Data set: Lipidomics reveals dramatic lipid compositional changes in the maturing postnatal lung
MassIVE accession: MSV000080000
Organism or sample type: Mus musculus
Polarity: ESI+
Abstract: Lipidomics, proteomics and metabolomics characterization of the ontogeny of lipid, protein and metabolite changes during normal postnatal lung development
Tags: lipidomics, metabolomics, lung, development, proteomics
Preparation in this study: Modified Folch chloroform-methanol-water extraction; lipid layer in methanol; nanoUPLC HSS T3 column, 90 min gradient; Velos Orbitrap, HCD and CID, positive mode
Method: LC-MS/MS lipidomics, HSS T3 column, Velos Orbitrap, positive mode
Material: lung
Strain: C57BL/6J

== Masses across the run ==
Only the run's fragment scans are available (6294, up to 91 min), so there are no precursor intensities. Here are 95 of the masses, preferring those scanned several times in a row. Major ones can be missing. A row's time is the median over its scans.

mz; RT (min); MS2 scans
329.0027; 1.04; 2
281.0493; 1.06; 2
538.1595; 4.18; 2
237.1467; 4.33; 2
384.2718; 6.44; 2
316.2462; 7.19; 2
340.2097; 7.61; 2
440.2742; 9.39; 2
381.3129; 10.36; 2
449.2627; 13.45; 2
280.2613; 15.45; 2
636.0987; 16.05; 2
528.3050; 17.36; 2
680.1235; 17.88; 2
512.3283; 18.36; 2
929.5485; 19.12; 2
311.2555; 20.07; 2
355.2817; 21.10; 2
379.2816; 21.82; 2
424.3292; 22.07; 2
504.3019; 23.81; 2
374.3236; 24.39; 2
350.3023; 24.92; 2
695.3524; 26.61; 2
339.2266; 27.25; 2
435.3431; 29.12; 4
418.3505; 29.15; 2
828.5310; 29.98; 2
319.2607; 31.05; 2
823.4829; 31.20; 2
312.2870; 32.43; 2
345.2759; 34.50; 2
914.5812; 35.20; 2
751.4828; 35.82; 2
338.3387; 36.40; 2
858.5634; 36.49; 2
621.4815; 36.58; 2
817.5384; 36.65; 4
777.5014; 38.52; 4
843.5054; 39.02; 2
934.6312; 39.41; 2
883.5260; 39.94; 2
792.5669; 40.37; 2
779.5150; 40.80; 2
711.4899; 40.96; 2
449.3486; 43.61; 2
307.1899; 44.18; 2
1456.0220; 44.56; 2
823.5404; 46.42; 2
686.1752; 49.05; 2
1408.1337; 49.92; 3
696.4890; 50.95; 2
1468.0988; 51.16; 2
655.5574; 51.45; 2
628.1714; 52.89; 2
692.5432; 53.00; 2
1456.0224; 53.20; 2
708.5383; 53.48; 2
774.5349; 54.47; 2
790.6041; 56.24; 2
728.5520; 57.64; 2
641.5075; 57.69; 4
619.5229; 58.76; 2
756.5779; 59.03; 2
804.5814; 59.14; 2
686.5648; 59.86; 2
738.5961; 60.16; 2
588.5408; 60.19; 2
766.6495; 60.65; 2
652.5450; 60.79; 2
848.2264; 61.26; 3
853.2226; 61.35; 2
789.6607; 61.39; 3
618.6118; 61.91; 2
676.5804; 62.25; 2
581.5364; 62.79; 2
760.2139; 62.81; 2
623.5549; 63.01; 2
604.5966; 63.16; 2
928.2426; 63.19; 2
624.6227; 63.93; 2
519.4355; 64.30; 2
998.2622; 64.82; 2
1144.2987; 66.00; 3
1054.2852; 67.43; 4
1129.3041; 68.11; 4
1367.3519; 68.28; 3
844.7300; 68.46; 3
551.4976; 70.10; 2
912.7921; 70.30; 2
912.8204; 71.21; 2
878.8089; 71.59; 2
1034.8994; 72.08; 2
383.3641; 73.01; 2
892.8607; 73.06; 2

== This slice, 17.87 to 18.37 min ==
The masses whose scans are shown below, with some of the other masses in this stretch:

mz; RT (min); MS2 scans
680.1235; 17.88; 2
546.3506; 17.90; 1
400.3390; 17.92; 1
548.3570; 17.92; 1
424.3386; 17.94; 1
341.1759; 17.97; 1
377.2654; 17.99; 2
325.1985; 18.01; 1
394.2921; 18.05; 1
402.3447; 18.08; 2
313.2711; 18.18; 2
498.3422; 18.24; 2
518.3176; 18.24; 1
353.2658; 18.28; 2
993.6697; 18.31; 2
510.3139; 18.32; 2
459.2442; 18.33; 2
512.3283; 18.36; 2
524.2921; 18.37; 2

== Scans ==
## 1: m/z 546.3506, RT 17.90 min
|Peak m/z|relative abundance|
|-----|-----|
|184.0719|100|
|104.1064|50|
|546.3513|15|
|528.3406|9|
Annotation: Level 3: LPC 20:3 | C28H52NO7P | [M+H]+. The chain is known only by its carbons and double bonds.
Assigned peaks:
- 546.3513 precursor
- 528.3406 C28H51NO6P+
- 184.0719 C5H15NO4P+
- 104.1064 C5H14NO+

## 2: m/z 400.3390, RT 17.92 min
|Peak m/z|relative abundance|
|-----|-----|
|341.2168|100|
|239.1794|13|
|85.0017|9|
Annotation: Best ion formula, uncertain: C23H46NO4+. Some main peaks are unassigned, so the spectrum may be mixed.

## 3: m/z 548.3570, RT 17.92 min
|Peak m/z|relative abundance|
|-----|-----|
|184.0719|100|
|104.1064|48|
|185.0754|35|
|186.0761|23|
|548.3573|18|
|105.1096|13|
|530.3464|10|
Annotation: Tentatively the lipid LPC 20:3 (C28H52NO7P, [M+H]+). The selected precursor is its M+2 isotope peak. Confidence 0.63.

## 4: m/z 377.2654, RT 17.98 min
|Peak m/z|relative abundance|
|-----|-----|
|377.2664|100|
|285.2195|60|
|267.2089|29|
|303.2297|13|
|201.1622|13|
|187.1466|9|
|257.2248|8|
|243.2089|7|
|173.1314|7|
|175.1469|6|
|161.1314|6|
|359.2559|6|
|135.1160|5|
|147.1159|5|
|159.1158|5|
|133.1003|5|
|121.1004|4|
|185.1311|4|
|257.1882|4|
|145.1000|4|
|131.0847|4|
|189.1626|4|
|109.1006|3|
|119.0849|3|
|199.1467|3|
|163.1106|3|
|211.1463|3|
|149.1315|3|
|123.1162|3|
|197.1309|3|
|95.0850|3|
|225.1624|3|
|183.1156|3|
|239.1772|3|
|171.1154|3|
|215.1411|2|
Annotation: Probably MG 20:5, C23H36O4, as [M+H]+. Confidence 0.79.
Assigned peaks:
- 377.2664 precursor
- 359.2559 C23H35O3+
- 303.2297 C20H31O2+
- 285.2195 C20H29O+
- 267.2089 C20H27+
- 257.2248 C19H29+
- 257.1882 C18H25O+
- 243.2089 C18H27+
- 215.1411 C15H19O+
- 201.1622 C15H21+
- 199.1467 C15H19+
- 197.1309 C15H17+
- 189.1626 C14H21+
- 187.1466 C14H19+
- 185.1311 C14H17+
- 183.1156 C14H15+
- 175.1469 C13H19+
- 173.1314 C13H17+
- 171.1154 C13H15+
- 163.1106 C11H15O+
- 161.1314 C12H17+
- 159.1158 C12H15+
- 149.1315 C11H17+
- 147.1159 C11H15+
- 145.1000 C11H13+
- 135.1160 C10H15+
- 133.1003 C10H13+
- 131.0847 C10H11+
- 123.1162 C9H15+
- 121.1004 C9H13+
- 119.0849 C9H11+
- 109.1006 C8H13+
- 95.0850 C7H11+

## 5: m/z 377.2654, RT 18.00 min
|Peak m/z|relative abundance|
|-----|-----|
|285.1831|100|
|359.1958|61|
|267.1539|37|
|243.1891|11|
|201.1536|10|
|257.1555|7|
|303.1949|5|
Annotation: The ion is C23H37O4+. A better scan would help confirm this. Some main peaks are unassigned, so the spectrum may be mixed.

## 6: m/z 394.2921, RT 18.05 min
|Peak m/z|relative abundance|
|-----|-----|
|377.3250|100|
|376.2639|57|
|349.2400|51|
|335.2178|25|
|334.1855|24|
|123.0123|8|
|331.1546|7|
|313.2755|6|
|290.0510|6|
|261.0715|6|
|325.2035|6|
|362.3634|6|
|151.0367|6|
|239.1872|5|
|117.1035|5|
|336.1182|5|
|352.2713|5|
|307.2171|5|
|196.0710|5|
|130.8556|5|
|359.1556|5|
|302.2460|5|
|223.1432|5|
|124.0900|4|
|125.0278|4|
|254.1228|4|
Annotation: Best ion formula, uncertain: C23H40NO4+. A better scan would help confirm this. Some main peaks are unassigned, so the spectrum may be mixed.

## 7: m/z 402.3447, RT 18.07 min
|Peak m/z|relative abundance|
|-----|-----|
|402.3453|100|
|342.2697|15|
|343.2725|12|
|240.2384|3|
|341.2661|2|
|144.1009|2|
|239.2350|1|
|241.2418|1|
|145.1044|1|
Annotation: Precursor loses C3H9N to 343.2725. By mass alone: 144.1009 C7H14NO2+.

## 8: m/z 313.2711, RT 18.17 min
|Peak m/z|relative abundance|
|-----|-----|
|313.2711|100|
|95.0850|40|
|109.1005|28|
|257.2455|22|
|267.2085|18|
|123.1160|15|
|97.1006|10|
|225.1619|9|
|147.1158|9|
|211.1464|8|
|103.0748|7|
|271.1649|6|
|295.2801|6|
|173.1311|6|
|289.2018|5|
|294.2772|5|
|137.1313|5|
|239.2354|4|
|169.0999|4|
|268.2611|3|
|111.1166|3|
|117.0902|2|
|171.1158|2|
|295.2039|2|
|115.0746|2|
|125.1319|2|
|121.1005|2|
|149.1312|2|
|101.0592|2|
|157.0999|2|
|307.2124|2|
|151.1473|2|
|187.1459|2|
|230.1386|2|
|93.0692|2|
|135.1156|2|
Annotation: Tentatively the lipid MG 16:0 (C19H38O4, [M+H-H2O]+). Confidence 0.69.
Assigned peaks:
- 313.2711 precursor
- 257.2455 C16H33O2+
- 239.2354 C16H31O+
- 151.1473 C11H19+
- 149.1312 C11H17+
- 147.1158 C11H15+
- 137.1313 C10H17+
- 135.1156 C10H15+
- 125.1319 C9H17+
- 123.1160 C9H15+
- 121.1005 C9H13+
- 117.0902 C6H13O2+
- 115.0746 C6H11O2+
- 111.1166 C8H15+
- 109.1005 C8H13+
- 103.0748 C5H11O2+
- 101.0592 C5H9O2+
- 97.1006 C7H13+
- 95.0850 C7H11+
- 93.0692 C7H9+

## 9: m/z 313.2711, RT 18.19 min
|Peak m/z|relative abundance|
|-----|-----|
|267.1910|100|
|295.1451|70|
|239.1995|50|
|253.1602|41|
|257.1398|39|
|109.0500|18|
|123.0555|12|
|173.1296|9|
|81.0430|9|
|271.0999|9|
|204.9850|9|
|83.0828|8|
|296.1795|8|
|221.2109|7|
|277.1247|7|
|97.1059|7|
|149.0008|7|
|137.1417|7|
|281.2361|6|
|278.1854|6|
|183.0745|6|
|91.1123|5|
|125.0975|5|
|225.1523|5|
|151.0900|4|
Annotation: Best ion formula, uncertain: C19H37O3+. Some main peaks are unassigned, so the spectrum may be mixed.

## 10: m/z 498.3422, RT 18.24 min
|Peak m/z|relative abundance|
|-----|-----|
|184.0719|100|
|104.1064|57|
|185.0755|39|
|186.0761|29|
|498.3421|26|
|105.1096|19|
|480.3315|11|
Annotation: Best ion formula, uncertain: C24H51NO7P+. The selected precursor is its M+2 isotope peak. Confidence 0.73.

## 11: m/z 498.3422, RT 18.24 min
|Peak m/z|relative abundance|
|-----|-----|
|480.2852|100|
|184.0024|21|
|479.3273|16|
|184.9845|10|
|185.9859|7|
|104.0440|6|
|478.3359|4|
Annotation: Best ion formula, uncertain: C24H51NO7P+. The selected precursor is its M+2 isotope peak.

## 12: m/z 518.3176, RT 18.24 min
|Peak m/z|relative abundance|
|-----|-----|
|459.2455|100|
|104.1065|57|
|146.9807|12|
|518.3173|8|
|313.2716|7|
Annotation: [M+Na]+ of LPC 16:0, C24H50NO7P. Confidence 0.97.
Assigned peaks:
- 518.3173 precursor
- 459.2455 C21H41NaO7P+
- 313.2716 C19H37O3+
- 146.9807 C2H5NaO4P+
- 104.1065 C5H14NO+

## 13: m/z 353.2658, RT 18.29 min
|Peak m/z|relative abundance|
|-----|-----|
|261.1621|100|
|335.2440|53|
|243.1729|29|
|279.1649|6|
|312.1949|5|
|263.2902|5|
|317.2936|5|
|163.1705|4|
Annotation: The ion is C21H37O4+. A better scan would help confirm this. Some main peaks are unassigned, so the spectrum may be mixed.

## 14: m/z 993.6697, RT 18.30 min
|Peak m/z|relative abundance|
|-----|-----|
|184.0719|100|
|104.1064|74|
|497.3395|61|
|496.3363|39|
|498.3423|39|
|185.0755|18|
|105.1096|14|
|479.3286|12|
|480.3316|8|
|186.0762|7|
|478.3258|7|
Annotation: The ion is C48H101N2O14P2+. The selected precursor is its M+2 isotope peak. Confidence 0.91.

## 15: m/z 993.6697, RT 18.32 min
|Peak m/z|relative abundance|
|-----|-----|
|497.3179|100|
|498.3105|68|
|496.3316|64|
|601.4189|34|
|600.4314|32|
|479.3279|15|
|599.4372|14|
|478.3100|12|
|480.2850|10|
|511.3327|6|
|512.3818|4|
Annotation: Best ion formula, uncertain: C48H101N2O14P2+. The selected precursor is its M+2 isotope peak. Confidence 0.81.

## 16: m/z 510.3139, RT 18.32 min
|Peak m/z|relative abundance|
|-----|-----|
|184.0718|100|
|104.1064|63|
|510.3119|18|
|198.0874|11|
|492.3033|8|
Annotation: Tentatively the lipid LPC 16:1;O (C24H48NO8P, [M+H]+). Confidence 0.94.
Assigned peaks:
- 510.3119 precursor
- 492.3033 C24H47NO7P+
- 198.0874 C6H17NO4P+
- 184.0718 C5H15NO4P+
- 104.1064 C5H14NO+

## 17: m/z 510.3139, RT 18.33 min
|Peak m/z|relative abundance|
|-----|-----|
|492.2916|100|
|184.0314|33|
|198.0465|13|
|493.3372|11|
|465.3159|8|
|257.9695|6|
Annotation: The ion is C24H49NO8P+. A better scan would help confirm this. Some main peaks are unassigned, so the spectrum may be mixed.

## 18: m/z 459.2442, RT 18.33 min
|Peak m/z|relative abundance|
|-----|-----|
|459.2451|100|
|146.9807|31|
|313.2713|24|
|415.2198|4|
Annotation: Tentatively C=COP(=O)(O)OCC(O)COC(=O)CCCCCCCCCCCCCCC or a related isomer (C21H41O7P, [M+Na]+). Confidence 0.51.
Assigned peaks:
- 459.2451 precursor
- 415.2198 C19H37NaO6P+
- 313.2713 C19H37O3+
- 146.9807 C2H5NaO4P+
Chance of each structure for C21H41O7P [M+Na]+:
- C=COP(=O)(O)OCC(O)COC(=O)CCCCCCCCCCCCCCC 0.25
- CCCCCCCCCCCCCCCC(=O)OCC(O)COP1(=O)OCCO1 (in silico) 0.10
- not listed 0.65

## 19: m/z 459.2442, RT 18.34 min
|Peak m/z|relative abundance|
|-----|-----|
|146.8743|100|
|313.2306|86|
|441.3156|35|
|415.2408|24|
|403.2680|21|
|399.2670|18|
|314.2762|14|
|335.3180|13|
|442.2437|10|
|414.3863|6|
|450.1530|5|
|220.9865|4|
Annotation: Best ion formula, uncertain: C21H41NaO7P+. A better scan would help confirm this.

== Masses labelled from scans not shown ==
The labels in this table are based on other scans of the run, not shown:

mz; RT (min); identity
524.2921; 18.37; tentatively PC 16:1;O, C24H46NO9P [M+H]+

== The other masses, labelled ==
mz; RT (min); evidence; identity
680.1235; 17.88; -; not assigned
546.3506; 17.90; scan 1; LPC 20:3, C28H52NO7P [M+H]+
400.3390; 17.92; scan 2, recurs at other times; tentatively C23H46NO4+ (the spectrum may be mixed) (perhaps background, or a peak's tail)
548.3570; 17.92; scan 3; perhaps an isotope peak of C28H53NO7P+
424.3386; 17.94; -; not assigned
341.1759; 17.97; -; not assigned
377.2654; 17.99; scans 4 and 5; likely MG 20:5, C23H36O4 [M+H]+
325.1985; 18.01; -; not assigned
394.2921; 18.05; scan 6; tentatively C23H40NO4+ (the spectrum may be mixed)
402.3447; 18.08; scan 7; not assigned
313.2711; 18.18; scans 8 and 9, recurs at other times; tentatively MG 16:0, C19H38O4 [M+H-H2O]+ (perhaps background, or a peak's tail)
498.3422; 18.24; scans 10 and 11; perhaps an isotope peak of C24H51NO7P+
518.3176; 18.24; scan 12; LPC 16:0, C24H50NO7P [M+Na]+
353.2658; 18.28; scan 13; probably C21H37O4+ (the spectrum may be mixed)
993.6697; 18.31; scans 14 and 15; perhaps an isotope peak of C48H101N2O14P2+
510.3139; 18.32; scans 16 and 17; tentatively LPC 16:1;O, C24H48NO8P [M+H]+
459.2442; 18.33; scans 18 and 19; tentatively C=COP(=O)(O)OCC(O)COC(=O)CCCCCCCCCCCCCCC or an isomer, C21H41O7P [M+Na]+
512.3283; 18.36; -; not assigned